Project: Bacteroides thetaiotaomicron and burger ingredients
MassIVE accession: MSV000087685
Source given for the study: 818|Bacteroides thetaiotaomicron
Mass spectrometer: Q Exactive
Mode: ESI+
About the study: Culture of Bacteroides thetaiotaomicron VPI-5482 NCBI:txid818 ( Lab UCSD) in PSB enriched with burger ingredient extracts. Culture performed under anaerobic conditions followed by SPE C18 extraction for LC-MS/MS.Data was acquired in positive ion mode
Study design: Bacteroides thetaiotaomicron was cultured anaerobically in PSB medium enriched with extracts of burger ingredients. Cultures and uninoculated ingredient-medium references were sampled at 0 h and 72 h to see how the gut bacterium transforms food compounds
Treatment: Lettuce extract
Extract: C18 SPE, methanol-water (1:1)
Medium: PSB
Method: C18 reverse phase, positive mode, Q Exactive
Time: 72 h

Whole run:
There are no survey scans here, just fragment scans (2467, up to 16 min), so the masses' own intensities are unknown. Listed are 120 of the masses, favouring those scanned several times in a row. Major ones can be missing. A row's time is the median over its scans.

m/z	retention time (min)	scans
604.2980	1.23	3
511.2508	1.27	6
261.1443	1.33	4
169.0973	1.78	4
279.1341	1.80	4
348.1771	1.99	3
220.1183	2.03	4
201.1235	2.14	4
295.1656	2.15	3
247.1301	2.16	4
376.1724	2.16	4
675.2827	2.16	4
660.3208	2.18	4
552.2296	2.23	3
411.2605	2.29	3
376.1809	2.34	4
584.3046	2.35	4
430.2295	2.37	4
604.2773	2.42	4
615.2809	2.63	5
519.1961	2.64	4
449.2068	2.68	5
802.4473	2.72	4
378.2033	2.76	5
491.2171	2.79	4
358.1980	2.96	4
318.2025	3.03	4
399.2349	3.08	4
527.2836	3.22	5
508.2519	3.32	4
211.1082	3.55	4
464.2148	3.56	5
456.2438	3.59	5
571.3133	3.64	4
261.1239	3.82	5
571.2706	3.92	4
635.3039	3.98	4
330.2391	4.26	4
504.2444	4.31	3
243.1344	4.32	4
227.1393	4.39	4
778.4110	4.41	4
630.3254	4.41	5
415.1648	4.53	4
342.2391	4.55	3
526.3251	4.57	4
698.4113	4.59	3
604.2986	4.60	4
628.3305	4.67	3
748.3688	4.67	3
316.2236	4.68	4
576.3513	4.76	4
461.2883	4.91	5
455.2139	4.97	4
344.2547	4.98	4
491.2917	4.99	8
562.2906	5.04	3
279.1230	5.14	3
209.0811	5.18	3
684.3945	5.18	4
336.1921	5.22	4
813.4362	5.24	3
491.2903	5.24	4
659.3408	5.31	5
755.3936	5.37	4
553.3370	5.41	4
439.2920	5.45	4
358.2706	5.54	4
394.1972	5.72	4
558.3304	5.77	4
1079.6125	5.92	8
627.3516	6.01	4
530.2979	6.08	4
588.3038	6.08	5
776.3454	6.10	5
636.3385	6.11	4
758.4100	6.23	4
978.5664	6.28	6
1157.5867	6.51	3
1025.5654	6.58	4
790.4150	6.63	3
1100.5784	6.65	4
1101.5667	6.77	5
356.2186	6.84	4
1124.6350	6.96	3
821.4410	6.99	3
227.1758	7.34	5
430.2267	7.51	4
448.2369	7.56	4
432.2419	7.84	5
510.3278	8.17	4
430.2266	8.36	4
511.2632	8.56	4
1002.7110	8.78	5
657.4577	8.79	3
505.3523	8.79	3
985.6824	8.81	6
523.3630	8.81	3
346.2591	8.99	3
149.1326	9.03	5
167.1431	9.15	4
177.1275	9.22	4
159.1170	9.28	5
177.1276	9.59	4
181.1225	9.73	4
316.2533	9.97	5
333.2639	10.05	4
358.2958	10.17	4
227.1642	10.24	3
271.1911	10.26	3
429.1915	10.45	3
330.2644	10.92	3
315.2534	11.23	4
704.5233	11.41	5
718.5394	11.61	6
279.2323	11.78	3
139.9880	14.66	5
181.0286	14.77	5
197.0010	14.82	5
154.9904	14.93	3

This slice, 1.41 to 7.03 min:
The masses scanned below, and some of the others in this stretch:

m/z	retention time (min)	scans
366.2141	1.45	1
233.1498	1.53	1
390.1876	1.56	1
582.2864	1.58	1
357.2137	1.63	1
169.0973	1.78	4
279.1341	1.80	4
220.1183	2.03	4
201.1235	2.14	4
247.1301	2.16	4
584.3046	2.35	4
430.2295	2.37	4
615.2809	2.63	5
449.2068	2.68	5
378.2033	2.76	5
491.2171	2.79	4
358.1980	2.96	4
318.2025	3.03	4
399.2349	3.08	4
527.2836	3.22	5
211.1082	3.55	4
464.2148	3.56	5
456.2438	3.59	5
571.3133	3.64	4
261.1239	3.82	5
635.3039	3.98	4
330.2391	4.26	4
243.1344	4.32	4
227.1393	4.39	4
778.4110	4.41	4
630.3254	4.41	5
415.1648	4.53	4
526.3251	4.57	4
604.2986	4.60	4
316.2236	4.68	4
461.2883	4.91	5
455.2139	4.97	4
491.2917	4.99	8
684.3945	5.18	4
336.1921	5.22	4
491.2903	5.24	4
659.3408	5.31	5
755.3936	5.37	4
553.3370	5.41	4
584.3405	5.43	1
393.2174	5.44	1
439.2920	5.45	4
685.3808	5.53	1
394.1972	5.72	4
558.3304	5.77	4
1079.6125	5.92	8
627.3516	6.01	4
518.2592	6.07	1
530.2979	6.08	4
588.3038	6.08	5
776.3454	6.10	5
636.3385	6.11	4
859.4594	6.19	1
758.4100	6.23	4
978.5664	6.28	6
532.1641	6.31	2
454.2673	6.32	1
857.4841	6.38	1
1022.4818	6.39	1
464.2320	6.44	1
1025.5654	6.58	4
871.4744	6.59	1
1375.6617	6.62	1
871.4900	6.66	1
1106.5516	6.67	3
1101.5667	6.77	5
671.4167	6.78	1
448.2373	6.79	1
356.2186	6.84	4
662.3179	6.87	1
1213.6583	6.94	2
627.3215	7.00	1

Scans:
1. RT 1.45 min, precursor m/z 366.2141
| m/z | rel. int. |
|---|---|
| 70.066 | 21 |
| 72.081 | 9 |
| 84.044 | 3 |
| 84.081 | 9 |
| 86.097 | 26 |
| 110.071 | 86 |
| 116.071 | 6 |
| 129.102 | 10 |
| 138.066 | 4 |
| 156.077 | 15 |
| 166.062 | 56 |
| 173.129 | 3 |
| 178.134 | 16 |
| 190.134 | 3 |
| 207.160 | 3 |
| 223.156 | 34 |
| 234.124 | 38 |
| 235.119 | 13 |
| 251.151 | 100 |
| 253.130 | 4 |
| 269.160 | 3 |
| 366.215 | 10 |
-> [M+H]+ of C17H27N5O4; a weak lead is CC(C)CC(N)C(=O)NC(Cc1cnc[nH]1)C(=O)N1CCCC1C(=O)O or something close to it.
Peak assignments:
m/z 366.215 precursor
m/z 253.130 C11H17N4O3+ (C6H11NO lost)
m/z 251.151 C12H19N4O2+ (C5H9NO2 lost)
m/z 235.119 C11H15N4O2+ (C6H13NO2 lost)
m/z 234.124 C12H16N3O2+ (C5H12N2O2 lost)
m/z 223.156 C11H19N4O+ (C6H9NO3 lost)
m/z 178.134 C10H16N3+ (C7H12N2O4 lost)
m/z 166.062 C7H8N3O2+
m/z 156.077 C6H10N3O2+
m/z 138.066 C6H8N3O+
m/z 129.102 C6H13N2O+
m/z 116.071 C5H10NO2+
m/z 110.071 C5H8N3+
m/z 86.097 C5H12N+
m/z 84.081 C5H10N+
m/z 72.081 C4H10N+
m/z 70.066 C4H8N+
Possible structures for C17H27N5O4 [M+H]+ (probability):
CC(C)CC(N)C(=O)NC(Cc1cnc[nH]1)C(=O)N1CCCC1C(=O)O (0.39)
CCC(C)C(N)C(=O)NC(Cc1cnc[nH]1)C(=O)N1CCCC1C(=O)O (0.17)
not listed (0.44)

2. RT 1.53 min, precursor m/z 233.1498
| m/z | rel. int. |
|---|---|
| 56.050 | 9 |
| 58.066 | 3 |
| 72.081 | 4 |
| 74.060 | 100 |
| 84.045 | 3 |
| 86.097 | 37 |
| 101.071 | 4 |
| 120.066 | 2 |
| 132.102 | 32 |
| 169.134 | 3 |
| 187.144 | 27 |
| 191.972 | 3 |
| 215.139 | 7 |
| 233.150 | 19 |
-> Ion C10H21N2O4+, likely [M+H]+ of C10H20N2O4; structure open. Likely class: Carboxylic acids and derivatives.
Peak assignments:
m/z 233.150 precursor
m/z 215.139 C10H19N2O3+ (H2O lost)
m/z 187.144 C9H19N2O2+ (CH2O2 lost)
m/z 132.102 C6H14NO2+ (C4H7NO2 lost)
m/z 101.071 C4H9N2O+ (C6H12O3 lost)
m/z 86.097 C5H12N+ (C5H9NO4 lost)
m/z 74.060 C3H8NO+ (C7H13NO3 lost)
m/z 72.081 C4H10N+ (C6H11NO4 lost)
m/z 56.050 C3H6N+ (C7H15NO4 lost)

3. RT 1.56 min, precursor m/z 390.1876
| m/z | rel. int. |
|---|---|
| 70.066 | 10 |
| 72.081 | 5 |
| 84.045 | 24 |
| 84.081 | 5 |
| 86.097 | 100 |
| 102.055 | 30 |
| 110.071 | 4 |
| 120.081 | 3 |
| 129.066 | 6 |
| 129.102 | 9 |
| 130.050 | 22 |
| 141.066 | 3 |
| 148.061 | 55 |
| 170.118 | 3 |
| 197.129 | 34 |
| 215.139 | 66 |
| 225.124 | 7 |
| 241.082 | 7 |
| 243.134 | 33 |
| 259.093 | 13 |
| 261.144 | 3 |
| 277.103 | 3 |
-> [M+H]+ of C16H27N3O8; a weak lead is Leu-Glu-Glu, CC(C)CC(N)C(=O)NC(CCC(=O)O)C(=O)NC(CCC(=O)O)C(=O)O or something close to it.
Peak assignments:
m/z 259.093 C10H15N2O6+ (C6H13NO2 lost)
m/z 243.134 C11H19N2O4+ (C5H9NO4 lost)
m/z 241.082 C10H13N2O5+ (C6H15NO3 lost)
m/z 225.124 C11H17N2O3+ (C5H11NO5 lost)
m/z 215.139 C10H19N2O3+ (C6H9NO5 lost)
m/z 197.129 C10H17N2O2+ (C6H11NO6 lost)
m/z 148.061 C5H10NO4+
m/z 130.050 C5H8NO3+
m/z 129.102 C6H13N2O+
m/z 129.066 C5H9N2O2+
m/z 102.055 C4H8NO2+
m/z 86.097 C5H12N+
m/z 84.081 C5H10N+
m/z 84.045 C4H6NO+
m/z 72.081 C4H10N+
m/z 70.066 C4H8N+
Possible structures for C16H27N3O8 [M+H]+ (probability):
Leu-Glu-Glu, CC(C)CC(N)C(=O)NC(CCC(=O)O)C(=O)NC(CCC(=O)O)C(=O)O (0.40)
Ile-Glu-Glu, CCC(C)C(N)C(=O)NC(CCC(=O)O)C(=O)NC(CCC(=O)O)C(=O)O (0.06)
not listed (0.54)

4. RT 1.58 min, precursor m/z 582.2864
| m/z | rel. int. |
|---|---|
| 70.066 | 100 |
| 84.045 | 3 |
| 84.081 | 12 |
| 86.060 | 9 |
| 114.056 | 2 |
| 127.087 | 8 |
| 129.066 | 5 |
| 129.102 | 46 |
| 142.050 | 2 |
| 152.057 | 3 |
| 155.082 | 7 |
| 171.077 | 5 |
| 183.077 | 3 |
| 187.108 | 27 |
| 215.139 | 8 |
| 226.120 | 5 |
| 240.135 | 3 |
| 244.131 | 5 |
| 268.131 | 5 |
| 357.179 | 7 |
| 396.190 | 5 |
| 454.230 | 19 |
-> Ion formula probably C25H40N7O9+.
Peak assignments:
m/z 454.230 C20H32N5O7+ (C5H8N2O2 lost)
m/z 268.131 C13H14N7+
m/z 244.131 C11H14N7+
m/z 215.139 C10H19N2O3+
m/z 187.108 C8H15N2O3+
m/z 171.077 C7H11N2O3+
m/z 155.082 C7H11N2O2+
m/z 129.102 C6H13N2O+
m/z 129.066 C5H9N2O2+
m/z 127.087 C6H11N2O+
m/z 86.060 C4H8NO+
m/z 84.081 C5H10N+
m/z 70.066 C4H8N+

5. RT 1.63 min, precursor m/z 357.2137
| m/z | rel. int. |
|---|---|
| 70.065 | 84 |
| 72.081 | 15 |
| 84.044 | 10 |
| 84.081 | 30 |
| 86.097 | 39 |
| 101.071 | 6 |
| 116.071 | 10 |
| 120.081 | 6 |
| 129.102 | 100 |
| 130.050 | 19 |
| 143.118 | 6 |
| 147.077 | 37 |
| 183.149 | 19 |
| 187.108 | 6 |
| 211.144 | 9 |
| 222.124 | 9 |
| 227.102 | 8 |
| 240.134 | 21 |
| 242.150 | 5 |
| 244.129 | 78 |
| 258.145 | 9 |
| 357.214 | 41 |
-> Ion C16H29N4O5+, likely [M+H]+ of C16H28N4O5; structure open.
Peak assignments:
m/z 357.214 precursor
m/z 258.145 C11H20N3O4+ (C5H9NO lost)
m/z 244.129 C10H18N3O4+ (C6H11NO lost)
m/z 242.150 C11H20N3O3+ (C5H9NO2 lost)
m/z 240.134 C11H18N3O3+ (C5H11NO2 lost)
m/z 227.102 C10H15N2O4+ (C6H14N2O lost)
m/z 222.124 C11H16N3O2+ (C5H13NO3 lost)
m/z 211.144 C11H19N2O2+ (C5H10N2O3 lost)
m/z 187.108 C8H15N2O3+ (C8H14N2O2 lost)
m/z 183.149 C10H19N2O+ (C6H10N2O4 lost)
m/z 147.077 C5H11N2O3+
m/z 143.118 C7H15N2O+
m/z 130.050 C5H8NO3+
m/z 129.102 C6H13N2O+
m/z 120.081 C8H10N+
m/z 116.071 C5H10NO2+
m/z 101.071 C4H9N2O+
m/z 86.097 C5H12N+
m/z 84.081 C5H10N+
m/z 84.044 C4H6NO+
m/z 72.081 C4H10N+
m/z 70.065 C4H8N+
Possible structures for C16H28N4O5 [M+H]+ (probability):
Leu-Pro-Gln, CC(C)CC(N)C(=O)N1CCCC1C(=O)NC(CCC(N)=O)C(=O)O (0.15)
Ile-Pro-Gln, CCC(C)C(N)C(=O)N1CCCC1C(=O)NC(CCC(N)=O)C(=O)O (0.12)
not listed (0.73)

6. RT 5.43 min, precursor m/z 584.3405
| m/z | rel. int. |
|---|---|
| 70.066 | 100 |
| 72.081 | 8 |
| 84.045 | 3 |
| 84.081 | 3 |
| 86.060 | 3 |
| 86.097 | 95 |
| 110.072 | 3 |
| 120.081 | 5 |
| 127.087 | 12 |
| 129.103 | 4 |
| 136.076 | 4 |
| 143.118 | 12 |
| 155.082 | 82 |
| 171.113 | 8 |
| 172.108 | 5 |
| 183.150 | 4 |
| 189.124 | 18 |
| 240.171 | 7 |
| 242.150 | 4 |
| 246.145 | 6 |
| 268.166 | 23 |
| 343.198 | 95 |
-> Small ions: 171.113 C8H15N2O2+, 155.082 C7H11N2O2+, 143.118 C7H15N2O+, 127.087 C6H11N2O+, 86.097 C5H12N+, 72.081 C4H10N+, 70.066 C4H8N+. Formula: undetermined. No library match.

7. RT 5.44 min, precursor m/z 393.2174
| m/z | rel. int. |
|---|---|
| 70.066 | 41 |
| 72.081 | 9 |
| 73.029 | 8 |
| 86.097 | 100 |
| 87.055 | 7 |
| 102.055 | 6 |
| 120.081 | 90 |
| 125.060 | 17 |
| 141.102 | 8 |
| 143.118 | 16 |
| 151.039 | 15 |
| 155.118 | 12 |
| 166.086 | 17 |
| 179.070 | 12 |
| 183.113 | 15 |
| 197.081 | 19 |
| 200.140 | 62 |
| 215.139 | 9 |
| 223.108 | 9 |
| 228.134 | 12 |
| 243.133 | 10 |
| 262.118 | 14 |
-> Small ions: 155.118 C8H15N2O+, 143.118 C7H15N2O+, 141.102 C7H13N2O+, 125.060 C7H9O2+, 120.081 C8H10N+, 102.055 C4H8NO2+, 87.055 C3H7N2O+, 86.097 C5H12N+, 73.029 C3H5O2+, 72.081 C4H10N+, 70.066 C4H8N+. Candidate ion formulas, none certain: C16H33N4O5S+ 0.14. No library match.

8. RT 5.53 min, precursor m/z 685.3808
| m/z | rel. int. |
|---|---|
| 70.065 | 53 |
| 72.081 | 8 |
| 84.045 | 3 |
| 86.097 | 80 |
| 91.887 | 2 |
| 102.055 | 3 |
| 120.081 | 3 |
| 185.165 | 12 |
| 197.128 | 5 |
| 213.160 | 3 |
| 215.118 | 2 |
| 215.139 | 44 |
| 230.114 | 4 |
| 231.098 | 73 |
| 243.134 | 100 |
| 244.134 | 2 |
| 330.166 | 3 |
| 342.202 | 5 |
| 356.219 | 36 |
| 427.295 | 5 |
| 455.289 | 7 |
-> Ion C31H53N6O11+, likely [M+H]+ of C31H52N6O11; structure open. Likely class: Carboxylic acids and derivatives.
Peak assignments:
m/z 356.219 C17H30N3O5+
m/z 342.202 C16H28N3O5+
m/z 243.134 C11H19N2O4+
m/z 231.098 C9H15N2O5+
m/z 230.114 C9H16N3O4+
m/z 215.139 C10H19N2O3+
m/z 185.165 C10H21N2O+
m/z 86.097 C5H12N+
m/z 72.081 C4H10N+
m/z 70.065 C4H8N+

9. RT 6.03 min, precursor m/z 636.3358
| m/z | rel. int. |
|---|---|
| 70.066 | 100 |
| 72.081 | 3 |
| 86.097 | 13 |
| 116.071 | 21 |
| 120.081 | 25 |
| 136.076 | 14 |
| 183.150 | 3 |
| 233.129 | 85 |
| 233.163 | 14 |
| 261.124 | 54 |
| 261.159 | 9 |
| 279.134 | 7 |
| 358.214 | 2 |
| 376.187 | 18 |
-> Ion formula probably C29H46N7O9+. This ion alone may not settle the call.
Peak assignments:
m/z 376.187 C19H26N3O5+
m/z 279.134 C14H19N2O4+
m/z 261.159 C15H21N2O2+
m/z 261.124 C14H17N2O3+
m/z 233.163 C12H19N5+•
m/z 233.129 C13H17N2O2+
m/z 136.076 C8H10NO+
m/z 120.081 C8H10N+
m/z 116.071 C5H10NO2+
m/z 86.097 C5H12N+
m/z 70.066 C4H8N+

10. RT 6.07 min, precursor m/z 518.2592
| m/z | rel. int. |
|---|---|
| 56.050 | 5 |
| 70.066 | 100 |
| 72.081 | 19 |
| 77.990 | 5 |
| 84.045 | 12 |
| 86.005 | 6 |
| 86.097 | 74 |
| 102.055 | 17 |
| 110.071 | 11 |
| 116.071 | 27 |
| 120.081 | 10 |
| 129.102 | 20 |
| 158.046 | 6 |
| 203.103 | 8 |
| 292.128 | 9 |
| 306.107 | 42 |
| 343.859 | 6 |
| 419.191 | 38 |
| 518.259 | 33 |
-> Ion C23H37N5NaO7+, likely [M+Na]+ of C23H37N5O7; structure open. A better scan would help confirm this.
Peak assignments:
m/z 518.259 precursor
m/z 419.191 C18H28N4NaO6+ (C5H9NO lost)
m/z 306.107 C12H17N3NaO5+
m/z 203.103 C8H15N2O4+
m/z 158.046 C7H4N5+
m/z 129.102 C6H13N2O+
m/z 120.081 C8H10N+
m/z 116.071 C5H10NO2+
m/z 110.071 C5H8N3+
m/z 102.055 C4H8NO2+
m/z 86.097 C5H12N+
m/z 84.045 C4H6NO+
m/z 72.081 C4H10N+
m/z 70.066 C4H8N+
m/z 56.050 C3H6N+
Possible structures for C23H37N5O7 [M+Na]+ (probability):
CCC(C)C(NC(=O)C1CCCN1C(=O)CNC(=O)C1CCC(=O)N1)C(=O)NC(C(=O)O)C(C)C (in silico) (0.11)
CC(C)CC(NC(=O)C1CCCN1C(=O)CNC(=O)C1CCC(=O)N1)C(=O)NC(C(=O)O)C(C)C (in silico) (0.05)
not listed (0.84)

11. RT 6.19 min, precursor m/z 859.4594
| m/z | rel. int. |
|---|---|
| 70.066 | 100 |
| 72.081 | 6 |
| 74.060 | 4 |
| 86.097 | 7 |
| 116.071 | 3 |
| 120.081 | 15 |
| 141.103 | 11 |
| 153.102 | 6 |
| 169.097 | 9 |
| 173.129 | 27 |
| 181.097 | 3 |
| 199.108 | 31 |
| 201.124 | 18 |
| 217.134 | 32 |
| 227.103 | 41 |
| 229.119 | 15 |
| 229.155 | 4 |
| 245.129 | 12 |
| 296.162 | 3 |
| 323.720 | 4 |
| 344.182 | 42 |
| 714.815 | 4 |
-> Ion C41H63N8O12+, likely [M+H]+ of C41H62N8O12; structure open.
Peak assignments:
m/z 344.182 C15H26N3O6+
m/z 245.129 C14H17N2O2+
m/z 229.155 C11H21N2O3+
m/z 229.119 C10H17N2O4+
m/z 227.103 C10H15N2O4+
m/z 217.134 C13H17N2O+
m/z 201.124 C9H17N2O3+
m/z 199.108 C9H15N2O3+
m/z 173.129 C8H17N2O2+
m/z 169.097 C8H13N2O2+
m/z 153.102 C8H13N2O+
m/z 141.103 C7H13N2O+
m/z 120.081 C8H10N+
m/z 86.097 C5H12N+
m/z 72.081 C4H10N+
m/z 70.066 C4H8N+

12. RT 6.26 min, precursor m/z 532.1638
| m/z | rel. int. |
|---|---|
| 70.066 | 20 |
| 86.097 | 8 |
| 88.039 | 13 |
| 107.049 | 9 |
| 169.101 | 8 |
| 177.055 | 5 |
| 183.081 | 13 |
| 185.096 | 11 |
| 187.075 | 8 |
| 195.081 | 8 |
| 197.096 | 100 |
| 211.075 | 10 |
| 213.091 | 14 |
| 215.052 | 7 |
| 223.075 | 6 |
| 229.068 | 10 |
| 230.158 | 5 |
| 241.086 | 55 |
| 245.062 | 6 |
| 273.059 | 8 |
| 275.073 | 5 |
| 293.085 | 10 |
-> Ion formula probably C26H30NO9S+.
Peak assignments:
m/z 293.085 C15H17O4S+
m/z 273.059 C15H13O3S+
m/z 241.086 C15H13O3+
m/z 229.068 C14H13OS+
m/z 223.075 C15H11O2+
m/z 215.052 C13H11OS+
m/z 213.091 C14H13O2+
m/z 211.075 C14H11O2+
m/z 197.096 C14H13O+
m/z 195.081 C14H11O+
m/z 187.075 C12H11O2+
m/z 185.096 C13H13O+
m/z 183.081 C13H11O+
m/z 177.055 C10H9O3+
m/z 169.101 C13H13+
m/z 107.049 C7H7O+
m/z 88.039 C3H6NO2+
m/z 86.097 C5H12N+
m/z 70.066 C4H8N+

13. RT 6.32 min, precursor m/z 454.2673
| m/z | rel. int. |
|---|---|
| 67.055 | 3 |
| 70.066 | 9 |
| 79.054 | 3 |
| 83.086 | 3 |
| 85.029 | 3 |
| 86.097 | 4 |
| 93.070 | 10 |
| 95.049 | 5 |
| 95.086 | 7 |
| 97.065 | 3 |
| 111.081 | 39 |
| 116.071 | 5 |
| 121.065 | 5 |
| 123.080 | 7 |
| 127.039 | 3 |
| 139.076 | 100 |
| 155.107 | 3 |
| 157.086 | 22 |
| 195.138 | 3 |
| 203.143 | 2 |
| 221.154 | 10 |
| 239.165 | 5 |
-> Ion C20H40NO10+, likely [M+NH4]+ of C20H36O10; structure open.
Peak assignments:
m/z 239.165 C14H23O3+
m/z 221.154 C14H21O2+
m/z 157.086 C8H13O3+
m/z 139.076 C8H11O2+
m/z 123.080 C8H11O+
m/z 121.065 C8H9O+
m/z 111.081 C7H11O+
m/z 95.086 C7H11+
m/z 95.049 C6H7O+
m/z 93.070 C7H9+

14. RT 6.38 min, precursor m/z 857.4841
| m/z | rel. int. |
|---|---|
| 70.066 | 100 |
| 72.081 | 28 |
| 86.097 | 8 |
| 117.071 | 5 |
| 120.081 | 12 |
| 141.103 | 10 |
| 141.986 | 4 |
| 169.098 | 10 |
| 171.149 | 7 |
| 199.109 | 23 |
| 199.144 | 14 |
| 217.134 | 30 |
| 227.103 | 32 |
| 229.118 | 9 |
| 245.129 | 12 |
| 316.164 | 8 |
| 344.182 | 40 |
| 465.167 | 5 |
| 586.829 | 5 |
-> Small ions: 171.149 C9H19N2O+, 169.098 C8H13N2O2+, 141.103 C7H13N2O+, 120.081 C8H10N+, 86.097 C5H12N+, 72.081 C4H10N+, 70.066 C4H8N+. Formula: undetermined. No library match.

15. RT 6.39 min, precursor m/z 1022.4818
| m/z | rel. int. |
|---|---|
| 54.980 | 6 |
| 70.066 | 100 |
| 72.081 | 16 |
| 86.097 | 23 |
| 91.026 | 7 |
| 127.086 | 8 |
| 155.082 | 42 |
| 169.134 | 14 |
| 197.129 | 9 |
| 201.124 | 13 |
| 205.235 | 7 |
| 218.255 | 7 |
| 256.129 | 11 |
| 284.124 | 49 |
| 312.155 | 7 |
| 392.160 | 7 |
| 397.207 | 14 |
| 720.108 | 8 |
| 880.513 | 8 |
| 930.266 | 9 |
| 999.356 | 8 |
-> Small ions: 169.134 C9H17N2O+, 155.082 C7H11N2O2+, 127.086 C6H11N2O+, 86.097 C5H12N+, 72.081 C4H10N+, 70.066 C4H8N+. Formula: undetermined. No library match.

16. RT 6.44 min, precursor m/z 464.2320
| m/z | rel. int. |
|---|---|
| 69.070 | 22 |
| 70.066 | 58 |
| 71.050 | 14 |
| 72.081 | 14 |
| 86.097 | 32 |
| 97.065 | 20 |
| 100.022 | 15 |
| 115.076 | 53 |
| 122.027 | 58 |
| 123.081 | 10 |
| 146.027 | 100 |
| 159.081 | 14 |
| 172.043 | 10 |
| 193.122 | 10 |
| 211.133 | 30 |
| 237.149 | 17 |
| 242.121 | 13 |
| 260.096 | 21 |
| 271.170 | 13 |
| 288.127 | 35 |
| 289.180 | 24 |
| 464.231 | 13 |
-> Ion C21H38NO8S+, likely [M+H]+ of C21H37NO8S; structure open. A better scan would help confirm this.
Peak assignments:
m/z 464.231 precursor
m/z 289.180 C18H25O3+
m/z 288.127 C13H22NO4S+ (C8H16O4 lost)
m/z 271.170 C18H23O2+
m/z 260.096 C11H18NO4S+
m/z 242.121 C12H20NO2S+
m/z 237.149 C14H21O3+
m/z 211.133 C12H19O3+
m/z 193.122 C12H17O2+
m/z 172.043 C7H10NO2S+
m/z 159.081 C11H11O+
m/z 146.027 C5H8NO2S+
m/z 123.081 C8H11O+
m/z 122.027 C3H8NO2S+
m/z 115.076 C6H11O2+
m/z 100.022 C4H6NS+
m/z 97.065 C6H9O+
m/z 86.097 C5H12N+
m/z 72.081 C4H10N+
m/z 71.050 C4H7O+
m/z 70.066 C4H8N+
m/z 69.070 C5H9+

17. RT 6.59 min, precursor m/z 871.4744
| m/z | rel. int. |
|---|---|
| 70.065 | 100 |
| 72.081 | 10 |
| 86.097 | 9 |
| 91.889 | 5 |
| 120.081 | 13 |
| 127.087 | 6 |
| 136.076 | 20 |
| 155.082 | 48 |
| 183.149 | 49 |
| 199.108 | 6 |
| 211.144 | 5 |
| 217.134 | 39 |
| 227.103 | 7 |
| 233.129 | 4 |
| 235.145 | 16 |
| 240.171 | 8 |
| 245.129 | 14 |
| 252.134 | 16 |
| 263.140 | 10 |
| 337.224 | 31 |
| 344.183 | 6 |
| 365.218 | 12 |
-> Small ions: 155.082 C7H11N2O2+, 136.076 C8H10NO+, 127.087 C6H11N2O+, 120.081 C8H10N+, 86.097 C5H12N+, 72.081 C4H10N+, 70.065 C4H8N+. Formula: undetermined. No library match.

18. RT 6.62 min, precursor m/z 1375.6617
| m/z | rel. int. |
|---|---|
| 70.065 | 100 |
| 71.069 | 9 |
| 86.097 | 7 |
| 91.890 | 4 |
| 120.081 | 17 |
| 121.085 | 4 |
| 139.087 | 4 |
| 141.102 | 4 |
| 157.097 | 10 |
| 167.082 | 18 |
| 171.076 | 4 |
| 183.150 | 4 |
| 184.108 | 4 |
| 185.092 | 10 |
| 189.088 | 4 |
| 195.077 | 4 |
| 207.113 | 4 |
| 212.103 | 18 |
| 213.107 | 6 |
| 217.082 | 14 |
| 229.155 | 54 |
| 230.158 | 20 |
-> Small ions: 167.082 C8H11N2O2+, 157.097 C7H13N2O2+, 120.081 C8H10N+, 86.097 C5H12N+, 70.065 C4H8N+. Formula: undetermined. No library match.

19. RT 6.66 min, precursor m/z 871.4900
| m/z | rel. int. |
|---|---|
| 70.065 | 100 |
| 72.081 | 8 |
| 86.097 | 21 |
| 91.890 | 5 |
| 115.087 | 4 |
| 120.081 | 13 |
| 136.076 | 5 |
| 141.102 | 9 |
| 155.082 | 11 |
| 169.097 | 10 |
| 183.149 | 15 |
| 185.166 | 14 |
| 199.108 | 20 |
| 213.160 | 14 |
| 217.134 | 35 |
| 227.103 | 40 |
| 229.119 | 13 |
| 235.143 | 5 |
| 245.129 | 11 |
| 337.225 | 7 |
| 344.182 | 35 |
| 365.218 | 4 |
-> Ion C43H67N8O11+, likely [M+H]+ of C43H66N8O11; structure open. A better scan would help confirm this.
Peak assignments:
m/z 344.182 C15H26N3O6+
m/z 337.225 C17H29N4O3+
m/z 245.129 C14H17N2O2+
m/z 229.119 C10H17N2O4+
m/z 227.103 C10H15N2O4+
m/z 217.134 C13H17N2O+
m/z 213.160 C11H21N2O2+
m/z 199.108 C9H15N2O3+
m/z 185.166 C10H21N2O+
m/z 183.149 C10H19N2O+
m/z 169.097 C8H13N2O2+
m/z 155.082 C7H11N2O2+
m/z 141.102 C7H13N2O+
m/z 136.076 C8H10NO+
m/z 120.081 C8H10N+
m/z 115.087 C5H11N2O+
m/z 86.097 C5H12N+
m/z 72.081 C4H10N+
m/z 70.065 C4H8N+

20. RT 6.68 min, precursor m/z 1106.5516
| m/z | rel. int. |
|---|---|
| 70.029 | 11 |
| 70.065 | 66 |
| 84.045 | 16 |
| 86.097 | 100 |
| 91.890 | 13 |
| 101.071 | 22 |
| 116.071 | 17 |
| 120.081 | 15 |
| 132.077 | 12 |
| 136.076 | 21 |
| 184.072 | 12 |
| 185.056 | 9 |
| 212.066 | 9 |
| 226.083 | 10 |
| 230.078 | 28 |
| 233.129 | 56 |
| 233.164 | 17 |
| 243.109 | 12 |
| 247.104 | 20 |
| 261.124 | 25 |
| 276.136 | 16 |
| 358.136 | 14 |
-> Ion formula probably C53H76N11O15+.
Peak assignments:
m/z 276.136 C16H20O4+•
m/z 261.124 C14H17N2O3+
m/z 247.104 C8H15N4O5+
m/z 243.109 C9H15N4O4+
m/z 233.164 C14H21N2O+
m/z 233.129 C13H17N2O2+
m/z 212.066 C8H10N3O4+
m/z 184.072 C7H10N3O3+
m/z 136.076 C8H10NO+
m/z 132.077 C4H10N3O2+
m/z 120.081 C8H10N+
m/z 116.071 C5H10NO2+
m/z 101.071 C4H9N2O+
m/z 86.097 C5H12N+
m/z 84.045 C4H6NO+
m/z 70.065 C4H8N+
m/z 70.029 C3H4NO+

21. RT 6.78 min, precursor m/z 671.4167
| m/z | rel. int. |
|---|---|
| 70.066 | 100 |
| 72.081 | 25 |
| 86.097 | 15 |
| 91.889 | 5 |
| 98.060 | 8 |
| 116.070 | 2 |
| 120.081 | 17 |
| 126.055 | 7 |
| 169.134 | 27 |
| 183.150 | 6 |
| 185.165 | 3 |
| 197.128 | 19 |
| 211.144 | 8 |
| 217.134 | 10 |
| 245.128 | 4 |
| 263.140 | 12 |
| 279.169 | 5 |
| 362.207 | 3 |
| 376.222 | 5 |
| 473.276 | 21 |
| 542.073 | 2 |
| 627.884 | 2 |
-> Small ions: 169.134 C9H17N2O+, 126.055 C6H8NO2+, 120.081 C8H10N+, 98.060 C5H8NO+, 86.097 C5H12N+, 72.081 C4H10N+, 70.066 C4H8N+. Formula: undetermined. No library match.

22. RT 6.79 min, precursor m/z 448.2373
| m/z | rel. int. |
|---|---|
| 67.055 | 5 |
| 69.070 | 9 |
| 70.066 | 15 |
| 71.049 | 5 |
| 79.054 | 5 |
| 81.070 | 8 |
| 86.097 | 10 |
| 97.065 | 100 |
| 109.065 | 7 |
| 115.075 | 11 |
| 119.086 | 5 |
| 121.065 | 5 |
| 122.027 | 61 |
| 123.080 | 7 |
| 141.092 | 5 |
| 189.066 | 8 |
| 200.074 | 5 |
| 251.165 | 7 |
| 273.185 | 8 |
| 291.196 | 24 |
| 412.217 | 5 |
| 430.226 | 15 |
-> Precursor loses H2O to 430.226. Small ions: 141.092 C8H13O2+, 123.080 C8H11O+, 121.065 C8H9O+, 115.075 C6H11O2+, 109.065 C7H9O+, 97.065 C6H9O+, 86.097 C5H12N+, 81.070 C6H9+, 79.054 C6H7+, 71.049 C4H7O+, 70.066 C4H8N+, 69.070 C5H9+, 67.055 C5H7+. Candidate ion formulas, none certain: C21H38NO7S+ 0.49. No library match.

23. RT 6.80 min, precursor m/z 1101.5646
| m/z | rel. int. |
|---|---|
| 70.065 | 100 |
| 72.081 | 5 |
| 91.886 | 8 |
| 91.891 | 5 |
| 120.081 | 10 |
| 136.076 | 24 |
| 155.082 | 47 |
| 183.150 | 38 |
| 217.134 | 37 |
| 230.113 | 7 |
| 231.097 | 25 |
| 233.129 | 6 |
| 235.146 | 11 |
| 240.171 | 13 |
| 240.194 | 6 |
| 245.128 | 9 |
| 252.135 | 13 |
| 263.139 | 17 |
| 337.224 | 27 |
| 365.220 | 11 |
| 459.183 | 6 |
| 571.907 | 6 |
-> Small ions: 155.082 C7H11N2O2+, 136.076 C8H10NO+, 120.081 C8H10N+, 72.081 C4H10N+, 70.065 C4H8N+. Formula: undetermined. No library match.

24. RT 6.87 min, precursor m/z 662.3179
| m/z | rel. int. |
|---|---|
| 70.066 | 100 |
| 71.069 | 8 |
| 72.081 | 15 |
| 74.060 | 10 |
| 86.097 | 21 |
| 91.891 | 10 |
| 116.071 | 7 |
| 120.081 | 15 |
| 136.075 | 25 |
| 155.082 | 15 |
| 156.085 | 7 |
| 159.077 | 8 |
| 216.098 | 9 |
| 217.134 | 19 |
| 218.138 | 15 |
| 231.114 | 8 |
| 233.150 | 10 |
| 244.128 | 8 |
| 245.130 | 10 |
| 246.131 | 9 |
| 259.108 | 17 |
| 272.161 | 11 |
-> Small ions: 159.077 C6H11N2O3+, 155.082 C7H11N2O2+, 120.081 C8H10N+, 116.071 C5H10NO2+, 86.097 C5H12N+, 74.060 C3H8NO+, 72.081 C4H10N+, 70.066 C4H8N+. Formula: undetermined. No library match.

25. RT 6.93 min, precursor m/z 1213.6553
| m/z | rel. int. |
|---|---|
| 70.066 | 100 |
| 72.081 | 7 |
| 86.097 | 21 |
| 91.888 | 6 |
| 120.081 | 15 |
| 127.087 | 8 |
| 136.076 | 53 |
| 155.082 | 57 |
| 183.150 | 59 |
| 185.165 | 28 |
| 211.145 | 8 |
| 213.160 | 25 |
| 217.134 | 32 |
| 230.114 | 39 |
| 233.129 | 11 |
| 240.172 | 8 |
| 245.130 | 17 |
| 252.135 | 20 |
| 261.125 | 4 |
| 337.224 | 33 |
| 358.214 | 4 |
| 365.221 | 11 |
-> Small ions: 155.082 C7H11N2O2+, 136.076 C8H10NO+, 127.087 C6H11N2O+, 120.081 C8H10N+, 86.097 C5H12N+, 72.081 C4H10N+, 70.066 C4H8N+. Formula: undetermined. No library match.

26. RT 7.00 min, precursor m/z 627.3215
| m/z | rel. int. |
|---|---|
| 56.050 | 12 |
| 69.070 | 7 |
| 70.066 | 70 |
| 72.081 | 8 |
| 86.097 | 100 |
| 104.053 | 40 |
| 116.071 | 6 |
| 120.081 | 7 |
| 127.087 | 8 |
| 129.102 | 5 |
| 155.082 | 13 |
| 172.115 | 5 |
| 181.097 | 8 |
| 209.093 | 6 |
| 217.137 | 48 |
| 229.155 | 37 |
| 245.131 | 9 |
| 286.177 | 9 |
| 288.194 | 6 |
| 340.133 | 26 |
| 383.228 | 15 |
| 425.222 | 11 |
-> Small ions: 155.082 C7H11N2O2+, 127.087 C6H11N2O+, 120.081 C8H10N+, 116.071 C5H10NO2+, 86.097 C5H12N+, 72.081 C4H10N+, 70.066 C4H8N+, 69.070 C5H9+, 56.050 C3H6N+. Formula: undetermined. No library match.

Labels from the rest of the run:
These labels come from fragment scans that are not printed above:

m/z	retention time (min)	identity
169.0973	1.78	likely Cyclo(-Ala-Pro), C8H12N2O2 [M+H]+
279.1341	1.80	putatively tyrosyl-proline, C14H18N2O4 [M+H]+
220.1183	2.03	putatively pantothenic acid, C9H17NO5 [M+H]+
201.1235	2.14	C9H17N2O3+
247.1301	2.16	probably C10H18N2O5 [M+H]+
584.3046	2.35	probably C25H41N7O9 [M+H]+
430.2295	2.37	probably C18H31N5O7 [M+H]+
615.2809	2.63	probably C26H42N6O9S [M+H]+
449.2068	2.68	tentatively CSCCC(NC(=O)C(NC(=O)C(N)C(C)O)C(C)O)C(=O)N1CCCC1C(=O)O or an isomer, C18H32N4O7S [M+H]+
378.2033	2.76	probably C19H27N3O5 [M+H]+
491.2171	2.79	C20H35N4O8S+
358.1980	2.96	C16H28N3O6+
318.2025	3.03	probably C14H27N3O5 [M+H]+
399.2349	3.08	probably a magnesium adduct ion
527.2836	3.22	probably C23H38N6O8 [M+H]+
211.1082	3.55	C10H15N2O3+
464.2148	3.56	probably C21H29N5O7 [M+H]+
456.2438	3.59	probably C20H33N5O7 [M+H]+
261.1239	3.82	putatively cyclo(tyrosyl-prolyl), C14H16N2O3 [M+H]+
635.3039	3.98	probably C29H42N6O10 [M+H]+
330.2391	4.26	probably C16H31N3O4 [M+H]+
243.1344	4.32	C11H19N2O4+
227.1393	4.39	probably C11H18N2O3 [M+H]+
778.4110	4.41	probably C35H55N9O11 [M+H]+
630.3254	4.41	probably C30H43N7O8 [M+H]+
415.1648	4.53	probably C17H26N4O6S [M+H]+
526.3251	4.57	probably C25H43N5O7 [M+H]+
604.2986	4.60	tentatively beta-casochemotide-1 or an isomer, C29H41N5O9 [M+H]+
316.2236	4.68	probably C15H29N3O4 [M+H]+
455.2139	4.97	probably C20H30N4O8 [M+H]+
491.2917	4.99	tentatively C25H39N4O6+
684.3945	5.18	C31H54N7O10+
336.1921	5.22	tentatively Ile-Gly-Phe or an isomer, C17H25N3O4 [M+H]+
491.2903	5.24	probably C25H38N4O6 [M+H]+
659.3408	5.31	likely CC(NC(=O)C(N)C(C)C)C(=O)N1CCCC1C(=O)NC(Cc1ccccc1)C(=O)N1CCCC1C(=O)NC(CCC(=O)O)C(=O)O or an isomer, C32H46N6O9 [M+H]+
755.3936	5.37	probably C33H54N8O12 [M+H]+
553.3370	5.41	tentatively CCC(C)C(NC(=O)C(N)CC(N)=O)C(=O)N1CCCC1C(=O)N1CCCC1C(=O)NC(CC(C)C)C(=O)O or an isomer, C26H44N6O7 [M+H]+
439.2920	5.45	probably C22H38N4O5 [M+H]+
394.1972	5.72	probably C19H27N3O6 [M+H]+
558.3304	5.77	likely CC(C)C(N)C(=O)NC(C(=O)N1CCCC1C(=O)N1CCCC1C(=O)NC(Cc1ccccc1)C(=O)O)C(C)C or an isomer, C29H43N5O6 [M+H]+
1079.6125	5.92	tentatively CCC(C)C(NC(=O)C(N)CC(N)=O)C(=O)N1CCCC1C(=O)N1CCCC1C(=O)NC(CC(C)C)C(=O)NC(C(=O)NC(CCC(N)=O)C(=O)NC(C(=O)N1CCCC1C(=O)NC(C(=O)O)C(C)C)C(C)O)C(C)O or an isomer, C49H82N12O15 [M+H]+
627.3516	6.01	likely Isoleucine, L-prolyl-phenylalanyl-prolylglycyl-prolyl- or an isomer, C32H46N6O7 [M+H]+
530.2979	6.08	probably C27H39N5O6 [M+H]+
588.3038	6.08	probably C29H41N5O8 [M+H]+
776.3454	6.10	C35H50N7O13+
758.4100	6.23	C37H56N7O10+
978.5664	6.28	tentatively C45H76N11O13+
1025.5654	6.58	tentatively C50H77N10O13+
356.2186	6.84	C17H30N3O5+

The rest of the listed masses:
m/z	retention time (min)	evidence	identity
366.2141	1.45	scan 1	tentatively CC(C)CC(N)C(=O)NC(Cc1cnc[nH]1)C(=O)N1CCCC1C(=O)O or an isomer, C17H27N5O4 [M+H]+
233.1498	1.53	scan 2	probably C10H20N2O4 [M+H]+
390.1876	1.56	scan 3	tentatively Leu-Glu-Glu or an isomer, C16H27N3O8 [M+H]+
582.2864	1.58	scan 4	tentatively C25H40N7O9+
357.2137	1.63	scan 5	probably C16H28N4O5 [M+H]+
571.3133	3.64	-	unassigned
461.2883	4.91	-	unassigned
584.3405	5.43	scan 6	unassigned
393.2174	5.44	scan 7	unassigned
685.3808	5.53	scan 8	probably C31H52N6O11 [M+H]+
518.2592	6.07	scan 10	probably C23H37N5O7 [M+Na]+
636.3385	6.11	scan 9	tentatively C29H46N7O9+
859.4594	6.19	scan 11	probably C41H62N8O12 [M+H]+
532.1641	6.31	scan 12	tentatively C26H30NO9S+
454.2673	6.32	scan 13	probably C20H36O10 [M+NH4]+
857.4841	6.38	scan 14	unassigned
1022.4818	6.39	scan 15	unassigned
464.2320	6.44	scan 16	probably C21H37NO8S [M+H]+
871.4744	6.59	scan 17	unassigned
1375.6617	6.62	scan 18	unassigned
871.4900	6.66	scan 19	probably C43H66N8O11 [M+H]+
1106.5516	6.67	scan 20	tentatively C53H76N11O15+
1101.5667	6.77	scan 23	unassigned
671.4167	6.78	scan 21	unassigned
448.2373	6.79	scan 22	unassigned
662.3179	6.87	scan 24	unassigned
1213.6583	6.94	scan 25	unassigned
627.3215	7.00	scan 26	unassigned